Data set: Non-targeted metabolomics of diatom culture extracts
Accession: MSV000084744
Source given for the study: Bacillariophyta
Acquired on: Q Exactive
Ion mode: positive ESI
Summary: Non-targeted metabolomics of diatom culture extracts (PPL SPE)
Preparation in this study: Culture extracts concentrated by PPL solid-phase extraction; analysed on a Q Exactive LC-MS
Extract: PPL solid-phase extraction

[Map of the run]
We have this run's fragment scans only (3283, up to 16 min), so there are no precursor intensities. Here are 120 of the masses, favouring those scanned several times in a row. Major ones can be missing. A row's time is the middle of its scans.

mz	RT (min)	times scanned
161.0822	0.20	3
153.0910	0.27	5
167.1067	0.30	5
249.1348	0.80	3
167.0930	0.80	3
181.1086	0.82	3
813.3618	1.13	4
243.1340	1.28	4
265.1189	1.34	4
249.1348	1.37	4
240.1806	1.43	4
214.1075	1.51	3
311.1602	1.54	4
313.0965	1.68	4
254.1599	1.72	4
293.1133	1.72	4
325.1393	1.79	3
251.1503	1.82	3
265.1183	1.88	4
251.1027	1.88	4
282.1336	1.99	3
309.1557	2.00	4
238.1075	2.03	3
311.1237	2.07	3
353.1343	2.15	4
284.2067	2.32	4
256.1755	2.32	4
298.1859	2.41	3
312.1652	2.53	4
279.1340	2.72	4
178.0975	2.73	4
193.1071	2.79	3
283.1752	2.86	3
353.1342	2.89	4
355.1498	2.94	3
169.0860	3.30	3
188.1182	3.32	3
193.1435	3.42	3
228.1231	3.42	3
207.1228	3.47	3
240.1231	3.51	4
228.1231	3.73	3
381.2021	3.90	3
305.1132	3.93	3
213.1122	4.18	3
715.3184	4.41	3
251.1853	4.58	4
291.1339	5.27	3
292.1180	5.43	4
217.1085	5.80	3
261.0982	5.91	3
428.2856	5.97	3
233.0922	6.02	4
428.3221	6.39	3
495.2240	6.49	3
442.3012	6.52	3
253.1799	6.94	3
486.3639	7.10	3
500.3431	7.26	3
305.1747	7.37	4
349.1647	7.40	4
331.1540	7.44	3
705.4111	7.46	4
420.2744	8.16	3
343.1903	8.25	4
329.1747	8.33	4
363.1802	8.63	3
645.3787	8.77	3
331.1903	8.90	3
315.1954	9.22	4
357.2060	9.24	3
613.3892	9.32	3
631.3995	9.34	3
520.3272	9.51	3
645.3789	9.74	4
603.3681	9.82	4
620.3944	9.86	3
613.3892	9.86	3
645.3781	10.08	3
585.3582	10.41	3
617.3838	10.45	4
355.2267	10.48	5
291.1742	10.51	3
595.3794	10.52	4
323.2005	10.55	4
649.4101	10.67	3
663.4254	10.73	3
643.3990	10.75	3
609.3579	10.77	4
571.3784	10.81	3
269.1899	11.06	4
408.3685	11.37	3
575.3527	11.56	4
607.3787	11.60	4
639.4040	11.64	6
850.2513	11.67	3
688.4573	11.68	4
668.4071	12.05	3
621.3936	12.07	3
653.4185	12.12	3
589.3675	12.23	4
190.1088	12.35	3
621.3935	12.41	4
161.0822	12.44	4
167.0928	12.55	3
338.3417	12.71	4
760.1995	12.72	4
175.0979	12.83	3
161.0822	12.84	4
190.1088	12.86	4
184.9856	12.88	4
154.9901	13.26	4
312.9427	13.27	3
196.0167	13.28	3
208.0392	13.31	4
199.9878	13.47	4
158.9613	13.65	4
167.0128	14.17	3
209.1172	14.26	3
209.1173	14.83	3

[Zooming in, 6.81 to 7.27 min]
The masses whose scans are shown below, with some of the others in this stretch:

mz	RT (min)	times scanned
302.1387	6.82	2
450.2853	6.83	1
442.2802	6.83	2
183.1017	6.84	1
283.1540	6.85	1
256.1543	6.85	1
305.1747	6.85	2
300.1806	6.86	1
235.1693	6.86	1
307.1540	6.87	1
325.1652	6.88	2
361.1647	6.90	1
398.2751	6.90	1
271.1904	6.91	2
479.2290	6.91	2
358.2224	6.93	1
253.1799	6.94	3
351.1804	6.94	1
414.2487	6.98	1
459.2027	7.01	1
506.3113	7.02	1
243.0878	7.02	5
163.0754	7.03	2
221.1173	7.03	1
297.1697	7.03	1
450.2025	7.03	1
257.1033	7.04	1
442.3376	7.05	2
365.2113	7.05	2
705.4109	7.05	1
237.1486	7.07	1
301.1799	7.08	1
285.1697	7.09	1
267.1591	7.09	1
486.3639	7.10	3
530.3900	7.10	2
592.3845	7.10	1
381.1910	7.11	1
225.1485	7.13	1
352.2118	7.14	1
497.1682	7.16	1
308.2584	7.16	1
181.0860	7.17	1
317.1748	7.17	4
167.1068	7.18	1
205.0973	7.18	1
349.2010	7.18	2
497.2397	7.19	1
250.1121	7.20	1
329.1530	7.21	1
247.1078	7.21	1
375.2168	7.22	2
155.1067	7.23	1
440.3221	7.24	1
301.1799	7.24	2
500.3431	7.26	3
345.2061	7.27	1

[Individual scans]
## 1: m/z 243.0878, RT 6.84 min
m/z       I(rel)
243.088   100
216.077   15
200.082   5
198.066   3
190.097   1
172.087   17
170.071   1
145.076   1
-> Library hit: lumichrome; C12H10N4O2; [M+H]+; Cc1cc2nc3nc(O)nc(O)c3nc2cc1C. Belongs to Pteridines and derivatives.
Fragment ions: 172.087: C10H10N3+ loss of C2HNO2 | 198.066: C11H8N3O+ loss of CH3NO | 200.082: C11H10N3O+ loss of HNCO | 216.077: C11H10N3O2+ loss of HCN | 243.088: C12H11N4O2+ precursor

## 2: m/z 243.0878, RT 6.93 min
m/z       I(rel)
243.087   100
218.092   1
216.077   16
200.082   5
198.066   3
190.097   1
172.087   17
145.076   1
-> Level 2: lumichrome | C12H10N4O2 | [M+H]+ | c12cc(C)c(C)cc1nc1nc(O)nc(O)c1n2 A positional isomer or stereoisomer could give the same spectrum. Belongs to Organoheterocyclic compounds / Pteridines and derivatives.
Fragment ions: 172.087: C10H10N3+ loss of C2HNO2 | 198.066: C11H8N3O+ loss of CH3NO | 200.082: C11H10N3O+ loss of HNCO | 216.077: C11H10N3O2+ loss of HCN | 243.087: C12H11N4O2+ precursor

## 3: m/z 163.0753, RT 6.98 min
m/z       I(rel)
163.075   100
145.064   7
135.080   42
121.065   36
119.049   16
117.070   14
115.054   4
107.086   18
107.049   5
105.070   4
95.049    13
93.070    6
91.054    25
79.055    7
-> Composition C10H11O2+; not identified further. (p = 1.00).
Fragment ions: 79.055: C6H7+ loss of C4H4O2 | 91.054: C7H7+ loss of C3H4O2 | 93.070: C7H9+ loss of C3H2O2 | 95.049: C6H7O+ loss of C4H4O | 105.070: C8H9+ loss of C2H2O2 | 107.049: C7H7O+ loss of C3H4O | 107.086: C8H11+ loss of C2O2 | 115.054: C9H7+ loss of CH4O2 | 117.070: C9H9+ loss of CH2O2 | 119.049: C8H7O+ loss of C2H4O | 121.065: C8H9O+ loss of C2H2O | 145.064: C10H9O+ loss of H2O | 163.075: C10H11O2+ precursor

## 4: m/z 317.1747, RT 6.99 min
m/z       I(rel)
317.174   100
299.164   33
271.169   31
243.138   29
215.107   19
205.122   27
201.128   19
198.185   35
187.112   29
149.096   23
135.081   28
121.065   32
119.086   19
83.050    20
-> Composition C19H25O4+; not identified further. (p = 0.99).
Fragment ions: 83.050: C5H7O+ | 119.086: C9H11+ | 121.065: C8H9O+ | 187.112: C13H15O+ | 201.128: C14H17O+ | 205.122: C13H17O2+ | 215.107: C14H15O2+ | 243.138: C16H19O2+ loss of C3H6O2 | 271.169: C18H23O2+ loss of CH2O2 | 299.164: C19H23O3+ loss of H2O | 317.174: C19H25O4+ precursor

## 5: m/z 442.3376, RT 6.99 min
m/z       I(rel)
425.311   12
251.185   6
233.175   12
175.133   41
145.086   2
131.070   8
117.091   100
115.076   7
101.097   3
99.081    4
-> Likely PPG (7), CC(O)COC(C)COC(C)COC(C)COC(C)COC(C)COC(C)CO (C21H44O8, [M+NH4]+). (p = 0.76). Likely class: Organooxygen compounds.
Fragment ions: 115.076: C6H11O2+ | 117.091: C6H13O2+ | 131.070: C6H11O3+ | 175.133: C9H19O3+ | 233.175: C12H25O4+ | 251.185: C12H27O5+ | 425.311: C21H45O8+ loss of NH3
Chance of each structure for C21H44O8 [M+NH4]+: PPG (7), CC(O)COC(C)COC(C)COC(C)COC(C)COC(C)COC(C)CO, p=0.76 | CC(O)COCC(C)OCC(C)OCC(C)OCC(C)OCC(C)OCC(C)O, p=0.04 | other, p=0.20

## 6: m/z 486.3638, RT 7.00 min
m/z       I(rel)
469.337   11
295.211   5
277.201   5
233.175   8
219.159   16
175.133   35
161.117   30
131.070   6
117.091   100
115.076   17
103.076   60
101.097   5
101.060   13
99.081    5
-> Likely formula C23H48O9 ([M+NH4]+, ion C23H52NO9+). (p = 0.99).
Fragment ions: 99.081: C6H11O+ | 101.060: C5H9O2+ | 101.097: C6H13O+ | 103.076: C5H11O2+ | 115.076: C6H11O2+ | 117.091: C6H13O2+ | 131.070: C6H11O3+ | 161.117: C8H17O3+ | 175.133: C9H19O3+ | 219.159: C11H23O4+ | 233.175: C12H25O4+ | 295.211: C14H31O6+ | 469.337: C23H49O9+ loss of NH3

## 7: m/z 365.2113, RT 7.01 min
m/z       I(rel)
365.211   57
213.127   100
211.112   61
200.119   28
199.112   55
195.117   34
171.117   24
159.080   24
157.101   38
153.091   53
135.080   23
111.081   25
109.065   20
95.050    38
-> Composition C24H29O3+; not identified further. (p = 1.00).
Fragment ions: 95.050: C6H7O+ | 109.065: C7H9O+ | 111.081: C7H11O+ | 153.091: C9H13O2+ | 157.101: C12H13+ | 159.080: C11H11O+ | 171.117: C13H15+ | 195.117: C15H15+ | 199.112: C14H15O+ | 200.119: C14H16O+• | 211.112: C15H15O+ | 213.127: C15H17O+ | 365.211: C24H29O3+ precursor

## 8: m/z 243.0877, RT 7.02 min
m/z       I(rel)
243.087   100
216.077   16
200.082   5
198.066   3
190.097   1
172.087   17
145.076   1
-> C12H10N4O2, seen as [M+H]+. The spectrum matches lumichrome, Cc1cc2nc3nc(O)nc(O)c3nc2cc1C (MSI level 2). (Organoheterocyclic compounds / Pteridines and derivatives).
Fragment ions: 172.087: C10H10N3+ loss of C2HNO2 | 198.066: C11H8N3O+ loss of CH3NO | 200.082: C11H10N3O+ loss of HNCO | 216.077: C11H10N3O2+ loss of HCN | 243.087: C12H11N4O2+ precursor

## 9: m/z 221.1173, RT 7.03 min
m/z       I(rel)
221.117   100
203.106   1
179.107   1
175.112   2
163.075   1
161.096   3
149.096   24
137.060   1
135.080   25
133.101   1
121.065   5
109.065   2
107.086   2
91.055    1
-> Composition C13H17O3+; not identified further. (p = 1.00).
Fragment ions: 91.055: C7H7+ | 107.086: C8H11+ | 109.065: C7H9O+ | 121.065: C8H9O+ | 137.060: C8H9O2+ loss of C5H8O | 161.096: C11H13O+ loss of C2H4O2 | 163.075: C10H11O2+ loss of C3H6O | 175.112: C12H15O+ loss of CH2O2 | 179.107: C11H15O2+ loss of C2H2O | 203.106: C13H15O2+ loss of H2O | 221.117: C13H17O3+ precursor

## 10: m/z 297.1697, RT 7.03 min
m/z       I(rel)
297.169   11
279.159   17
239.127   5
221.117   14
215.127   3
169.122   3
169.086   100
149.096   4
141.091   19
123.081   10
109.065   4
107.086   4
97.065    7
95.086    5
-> Composition C16H25O5+; not identified further. (p = 1.00).
Fragment ions: 95.086: C7H11+ | 97.065: C6H9O+ | 107.086: C8H11+ | 141.091: C8H13O2+ | 169.086: C9H13O3+ | 221.117: C13H17O3+ loss of C3H8O2 | 239.127: C13H19O4+ loss of C3H6O | 279.159: C16H23O4+ loss of H2O | 297.169: C16H25O5+ precursor
Chance of each structure for C16H24O5 [M+H]+: CCC1C(=O)OC2OC3(C)CCC4C(C)CCC1C24OO3, p=0.10 | CC1CCC2C(C)(C)C(=O)OC3OC4(C)CCC1C32OO4, p=0.03 | other, p=0.87

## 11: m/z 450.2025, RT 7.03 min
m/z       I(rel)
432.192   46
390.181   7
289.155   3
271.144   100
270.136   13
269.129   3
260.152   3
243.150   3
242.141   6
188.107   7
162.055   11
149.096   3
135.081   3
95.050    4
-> Likely formula C25H27N3O5 ([M+H]+, ion C25H28N3O5+). (p = 0.83).
Fragment ions: 162.055: C9H8NO2+ | 188.107: C12H14NO+ | 270.136: C16H18N2O2+• | 271.144: C16H19N2O2+ | 390.181: C23H24N3O3+ loss of C2H4O2 | 432.192: C25H26N3O4+ loss of H2O

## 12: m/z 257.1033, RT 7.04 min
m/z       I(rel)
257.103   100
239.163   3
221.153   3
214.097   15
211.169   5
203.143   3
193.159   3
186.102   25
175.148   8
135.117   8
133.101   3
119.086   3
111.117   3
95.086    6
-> Likely formula C13H12N4O2 ([M+H]+, ion C13H13N4O2+).

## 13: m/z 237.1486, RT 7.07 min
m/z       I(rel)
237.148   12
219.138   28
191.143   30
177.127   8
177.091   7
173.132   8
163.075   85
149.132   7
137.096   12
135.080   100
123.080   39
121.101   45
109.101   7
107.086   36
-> Likely formula C14H20O3 ([M+H]+, ion C14H21O3+). (p = 0.97). Likely class: Prenol lipids.
Fragment ions: 107.086: C8H11+ | 109.101: C8H13+ | 137.096: C9H13O+ | 149.132: C11H17+ loss of C3H4O3 | 163.075: C10H11O2+ loss of C4H10O | 173.132: C13H17+ loss of CH2O2 + H2O | 177.091: C11H13O2+ loss of C3H8O | 177.127: C12H17O+ loss of C2H4O2 | 191.143: C13H19O+ loss of CH2O2 | 219.138: C14H19O2+ loss of H2O | 237.148: C14H21O3+ precursor

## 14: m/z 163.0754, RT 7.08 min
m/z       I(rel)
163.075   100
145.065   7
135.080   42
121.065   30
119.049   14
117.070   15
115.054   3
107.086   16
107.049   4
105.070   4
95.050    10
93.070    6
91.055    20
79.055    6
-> Composition C10H11O2+; not identified further. (p = 1.00).
Fragment ions: 79.055: C6H7+ loss of C4H4O2 | 91.055: C7H7+ loss of C3H4O2 | 93.070: C7H9+ loss of C3H2O2 | 95.050: C6H7O+ loss of C4H4O | 105.070: C8H9+ loss of C2H2O2 | 107.049: C7H7O+ loss of C3H4O | 107.086: C8H11+ loss of C2O2 | 115.054: C9H7+ loss of CH4O2 | 117.070: C9H9+ loss of CH2O2 | 119.049: C8H7O+ loss of C2H4O | 121.065: C8H9O+ loss of C2H2O | 145.065: C10H9O+ loss of H2O | 163.075: C10H11O2+ precursor

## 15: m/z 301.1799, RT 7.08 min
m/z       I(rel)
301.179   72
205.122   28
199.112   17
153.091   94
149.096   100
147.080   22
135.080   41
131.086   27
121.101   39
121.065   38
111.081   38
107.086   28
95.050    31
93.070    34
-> Composition C19H25O3+; not identified further. (p = 1.00).
Fragment ions: 93.070: C7H9+ | 95.050: C6H7O+ | 107.086: C8H11+ | 111.081: C7H11O+ | 121.065: C8H9O+ | 131.086: C10H11+ | 147.080: C10H11O+ | 153.091: C9H13O2+ | 199.112: C14H15O+ | 205.122: C13H17O2+ loss of C6H8O | 301.179: C19H25O3+ precursor

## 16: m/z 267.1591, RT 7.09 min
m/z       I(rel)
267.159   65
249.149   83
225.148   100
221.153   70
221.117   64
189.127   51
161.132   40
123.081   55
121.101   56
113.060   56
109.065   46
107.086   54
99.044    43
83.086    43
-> Composition C15H23O4+; not identified further. (p = 1.00).
Fragment ions: 83.086: C6H11+ | 99.044: C5H7O2+ | 107.086: C8H11+ | 109.065: C7H9O+ | 113.060: C6H9O2+ | 161.132: C12H17+ | 189.127: C13H17O+ loss of C2H6O3 | 221.117: C13H17O3+ loss of C2H6O | 221.153: C14H21O2+ loss of CH2O2 | 225.148: C13H21O3+ loss of C2H2O | 249.149: C15H21O3+ loss of H2O | 267.159: C15H23O4+ precursor

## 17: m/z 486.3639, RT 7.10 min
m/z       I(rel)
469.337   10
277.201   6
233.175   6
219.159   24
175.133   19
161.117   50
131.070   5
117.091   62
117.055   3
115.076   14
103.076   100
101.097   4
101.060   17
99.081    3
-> Likely formula C23H48O9 ([M+NH4]+, ion C23H52NO9+). (p = 0.99).
Fragment ions: 101.060: C5H9O2+ | 101.097: C6H13O+ | 103.076: C5H11O2+ | 115.076: C6H11O2+ | 117.091: C6H13O2+ | 131.070: C6H11O3+ | 161.117: C8H17O3+ | 175.133: C9H19O3+ | 219.159: C11H23O4+ | 233.175: C12H25O4+ | 469.337: C23H49O9+ loss of NH3

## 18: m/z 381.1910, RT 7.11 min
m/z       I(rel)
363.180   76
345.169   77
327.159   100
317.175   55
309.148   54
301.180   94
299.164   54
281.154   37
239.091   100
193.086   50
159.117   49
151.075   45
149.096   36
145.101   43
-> Level 4: C20H28O7 | [M+H]+.
Fragment ions: 151.075: C9H11O2+ | 159.117: C12H15+ | 193.086: C11H13O3+ | 239.091: C12H15O5+ | 281.154: C19H21O2+ | 299.164: C19H23O3+ | 301.180: C19H25O3+ loss of CH4O4 | 309.148: C20H21O3+ | 317.175: C19H25O4+ loss of CH2O2 + H2O | 327.159: C20H23O4+ loss of 3 H2O | 345.169: C20H25O5+ loss of 2 H2O | 363.180: C20H27O6+ loss of H2O

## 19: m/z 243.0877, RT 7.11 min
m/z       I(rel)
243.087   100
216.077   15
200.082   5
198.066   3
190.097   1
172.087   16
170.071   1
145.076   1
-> Level 2: lumichrome | C12H10N4O2 | [M+H]+ | Cc1cc2nc3nc(O)nc(O)c3nc2cc1C. Compound class: Organoheterocyclic compounds / Pteridines and derivatives.
Fragment ions: 172.087: C10H10N3+ loss of C2HNO2 | 198.066: C11H8N3O+ loss of CH3NO | 200.082: C11H10N3O+ loss of HNCO | 216.077: C11H10N3O2+ loss of HCN | 243.087: C12H11N4O2+ precursor

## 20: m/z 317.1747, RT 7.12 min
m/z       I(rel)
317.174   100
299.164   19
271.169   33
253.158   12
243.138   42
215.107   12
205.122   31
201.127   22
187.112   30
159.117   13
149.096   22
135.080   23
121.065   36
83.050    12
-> Composition C19H25O4+; not identified further. (p = 0.99).
Fragment ions: 83.050: C5H7O+ | 121.065: C8H9O+ | 159.117: C12H15+ | 187.112: C13H15O+ | 201.127: C14H17O+ | 205.122: C13H17O2+ | 215.107: C14H15O2+ | 243.138: C16H19O2+ loss of C3H6O2 | 253.158: C18H21O+ loss of CH2O2 + H2O | 271.169: C18H23O2+ loss of CH2O2 | 299.164: C19H23O3+ loss of H2O | 317.174: C19H25O4+ precursor

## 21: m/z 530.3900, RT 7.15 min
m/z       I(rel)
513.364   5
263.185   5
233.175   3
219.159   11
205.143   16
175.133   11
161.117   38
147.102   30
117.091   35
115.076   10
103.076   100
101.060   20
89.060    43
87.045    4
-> Likely formula C25H52O10 ([M+NH4]+, ion C25H56NO10+). (p = 0.97). Likely class: Organooxygen compounds.
Fragment ions: 87.045: C4H7O2+ | 89.060: C4H9O2+ | 101.060: C5H9O2+ | 103.076: C5H11O2+ | 115.076: C6H11O2+ | 117.091: C6H13O2+ | 147.102: C7H15O3+ | 161.117: C8H17O3+ | 175.133: C9H19O3+ | 205.143: C10H21O4+ | 219.159: C11H23O4+ | 263.185: C13H27O5+ | 513.364: C25H53O10+ loss of NH3

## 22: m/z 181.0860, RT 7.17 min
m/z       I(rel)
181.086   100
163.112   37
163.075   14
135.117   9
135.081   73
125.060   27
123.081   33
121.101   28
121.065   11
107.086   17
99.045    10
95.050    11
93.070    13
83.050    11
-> Composition C10H13O3+; not identified further. (p = 1.00).
Fragment ions: 83.050: C5H7O+ loss of C5H6O2 | 93.070: C7H9+ loss of C3H4O3 | 95.050: C6H7O+ loss of C4H6O2 | 99.045: C5H7O2+ loss of C5H6O | 107.086: C8H11+ loss of C2H2O3 | 121.065: C8H9O+ loss of C2H4O2 | 125.060: C7H9O2+ loss of C3H4O | 163.075: C10H11O2+ loss of H2O | 181.086: C10H13O3+ precursor

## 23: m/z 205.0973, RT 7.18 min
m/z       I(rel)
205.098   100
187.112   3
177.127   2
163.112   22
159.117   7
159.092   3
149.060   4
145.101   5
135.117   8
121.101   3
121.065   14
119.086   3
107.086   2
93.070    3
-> Composition C11H13N2O2+; not identified further.

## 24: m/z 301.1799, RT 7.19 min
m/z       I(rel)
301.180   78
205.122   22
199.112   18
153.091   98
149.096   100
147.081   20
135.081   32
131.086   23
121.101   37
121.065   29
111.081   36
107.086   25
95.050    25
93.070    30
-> Composition C19H25O3+; not identified further. (p = 1.00).
Fragment ions: 93.070: C7H9+ | 95.050: C6H7O+ | 107.086: C8H11+ | 111.081: C7H11O+ | 121.065: C8H9O+ | 131.086: C10H11+ | 147.081: C10H11O+ | 153.091: C9H13O2+ | 199.112: C14H15O+ | 205.122: C13H17O2+ loss of C6H8O | 301.180: C19H25O3+ precursor

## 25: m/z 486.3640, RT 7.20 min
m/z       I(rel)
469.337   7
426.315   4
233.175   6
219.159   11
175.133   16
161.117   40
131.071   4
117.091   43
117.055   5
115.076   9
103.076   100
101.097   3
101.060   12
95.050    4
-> Likely formula C23H48O9 ([M+NH4]+, ion C23H52NO9+). (p = 0.97).
Fragment ions: 101.060: C5H9O2+ | 103.076: C5H11O2+ | 115.076: C6H11O2+ | 117.055: C5H9O3+ | 117.091: C6H13O2+ | 131.071: C6H11O3+ | 161.117: C8H17O3+ | 175.133: C9H19O3+ | 219.159: C11H23O4+ | 233.175: C12H25O4+ | 469.337: C23H49O9+ loss of NH3

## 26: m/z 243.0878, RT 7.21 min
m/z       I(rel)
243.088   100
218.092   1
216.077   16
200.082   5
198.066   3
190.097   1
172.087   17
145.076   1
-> Neutral formula C12H10N4O2 ([M+H]+); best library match lumichrome, SMILES Cc1cc2nc3nc(O)nc(O)c3nc2cc1C. Compound class: Organoheterocyclic compounds > Pteridines and derivatives.
Fragment ions: 172.087: C10H10N3+ loss of C2HNO2 | 198.066: C11H8N3O+ loss of CH3NO | 200.082: C11H10N3O+ loss of HNCO | 216.077: C11H10N3O2+ loss of HCN | 243.088: C12H11N4O2+ precursor

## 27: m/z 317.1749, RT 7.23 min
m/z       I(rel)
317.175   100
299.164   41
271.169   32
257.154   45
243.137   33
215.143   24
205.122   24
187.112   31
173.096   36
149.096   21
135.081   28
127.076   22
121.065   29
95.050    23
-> Composition C19H25O4+; not identified further. (p = 0.99).
Fragment ions: 95.050: C6H7O+ | 121.065: C8H9O+ | 127.076: C7H11O2+ | 173.096: C12H13O+ | 187.112: C13H15O+ | 205.122: C13H17O2+ | 215.143: C15H19O+ | 243.137: C16H19O2+ loss of C3H6O2 | 257.154: C17H21O2+ loss of C2H4O2 | 271.169: C18H23O2+ loss of CH2O2 | 299.164: C19H23O3+ loss of H2O | 317.175: C19H25O4+ precursor
Chance of each structure for C19H24O4 [M+H]+: CC12CC(=O)C3C(CCC4=CC(=O)CCC43C)C1CC(O)C2=O, p=0.06 | CC12CC(=O)C3C(CCC45OC4C(=O)CCC35C)C1CCC2=O, p=0.04 | other, p=0.90

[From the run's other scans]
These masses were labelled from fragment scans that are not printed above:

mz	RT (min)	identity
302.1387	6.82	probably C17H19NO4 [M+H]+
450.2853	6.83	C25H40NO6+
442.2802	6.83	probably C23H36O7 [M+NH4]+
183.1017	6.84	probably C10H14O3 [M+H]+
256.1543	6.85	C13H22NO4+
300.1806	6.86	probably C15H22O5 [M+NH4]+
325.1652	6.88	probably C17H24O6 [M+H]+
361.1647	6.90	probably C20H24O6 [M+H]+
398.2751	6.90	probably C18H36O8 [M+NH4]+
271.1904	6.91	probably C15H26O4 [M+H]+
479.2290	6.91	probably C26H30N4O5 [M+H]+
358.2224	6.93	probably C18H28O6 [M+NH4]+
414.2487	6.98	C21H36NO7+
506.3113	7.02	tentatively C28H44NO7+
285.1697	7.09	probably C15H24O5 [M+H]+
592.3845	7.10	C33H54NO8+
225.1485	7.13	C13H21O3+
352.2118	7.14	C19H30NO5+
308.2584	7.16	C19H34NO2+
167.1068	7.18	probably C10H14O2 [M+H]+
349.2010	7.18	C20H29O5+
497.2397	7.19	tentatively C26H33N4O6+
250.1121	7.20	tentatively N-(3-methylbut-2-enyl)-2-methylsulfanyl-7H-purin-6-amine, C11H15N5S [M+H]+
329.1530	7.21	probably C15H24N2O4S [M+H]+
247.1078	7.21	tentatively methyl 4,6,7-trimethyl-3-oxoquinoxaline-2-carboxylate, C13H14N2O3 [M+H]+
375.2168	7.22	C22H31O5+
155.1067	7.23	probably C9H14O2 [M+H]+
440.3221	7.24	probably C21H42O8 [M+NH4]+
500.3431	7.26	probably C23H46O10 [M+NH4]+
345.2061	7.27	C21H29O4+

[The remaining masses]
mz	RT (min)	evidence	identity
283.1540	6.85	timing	probably [M+H]+ of the molecule that gives 300.1806 (C15H22O5)
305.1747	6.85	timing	probably [M+H-2H2O]+ of the molecule that gives 358.2224 (C18H28O6)
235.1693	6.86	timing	probably [M+H-2H2O]+ of the molecule that gives 271.1904 (C15H26O4)
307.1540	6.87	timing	probably [M+H-H2O]+ of the molecule that gives 325.1652 (C17H24O6)
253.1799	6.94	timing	probably [M+H-H2O]+ of the molecule that gives 271.1904 (C15H26O4)
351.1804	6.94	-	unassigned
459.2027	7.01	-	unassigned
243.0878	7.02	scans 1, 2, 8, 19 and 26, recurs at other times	putatively lumichrome, C12H10N4O2 [M+H]+ (perhaps background, or a peak's tail)
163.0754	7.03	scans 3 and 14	C10H11O2+
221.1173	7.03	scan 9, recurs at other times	C13H17O3+ (perhaps background, or a peak's tail)
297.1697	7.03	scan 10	C16H25O5+
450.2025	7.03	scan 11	probably C25H27N3O5 [M+H]+
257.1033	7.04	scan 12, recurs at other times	probably C13H12N4O2 [M+H]+ (perhaps background, or a peak's tail)
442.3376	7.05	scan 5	likely PPG (7), C21H44O8 [M+NH4]+, usually a lab contaminant
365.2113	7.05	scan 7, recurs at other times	C24H29O3+ (perhaps background, or a peak's tail)
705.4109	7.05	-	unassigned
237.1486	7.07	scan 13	probably C14H20O3 [M+H]+
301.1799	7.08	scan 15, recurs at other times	C19H25O3+ (perhaps background, or a peak's tail)
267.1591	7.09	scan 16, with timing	probably [M+H-H2O]+ of the molecule that gives 285.1697 (C15H24O5)
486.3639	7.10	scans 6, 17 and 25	probably C23H48O9 [M+NH4]+
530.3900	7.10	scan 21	probably C25H52O10 [M+NH4]+
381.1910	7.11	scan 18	probably C20H28O7 [M+H]+
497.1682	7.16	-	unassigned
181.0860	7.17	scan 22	C10H13O3+
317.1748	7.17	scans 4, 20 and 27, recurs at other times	C19H25O4+ (perhaps background, or a peak's tail)
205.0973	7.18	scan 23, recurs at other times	probably C11H13N2O2+ (perhaps background, or a peak's tail)
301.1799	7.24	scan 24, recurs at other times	C19H25O3+ (perhaps background, or a peak's tail)

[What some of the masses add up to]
- At 6.86 min, 2 masses probably come from one molecule, C15H22O5: 300.1806 [M+NH4]+ and 283.1540 [M+H]+.
- At 6.88 min, 2 masses probably come from one molecule, C17H24O6: 325.1652 [M+H]+ and 307.1540 [M+H-H2O]+.
- At 6.91 min, 3 masses probably come from one molecule, C15H26O4: 271.1904 [M+H]+, 253.1799 [M+H-H2O]+ and 235.1693 [M+H-2H2O]+.
- At 6.93 min, 2 masses probably come from one molecule, C18H28O6: 358.2224 [M+NH4]+ and 305.1747 [M+H-2H2O]+.
- At 7.09 min, 2 masses probably come from one molecule, C15H24O5: 285.1697 [M+H]+ and 267.1591 [M+H-H2O]+.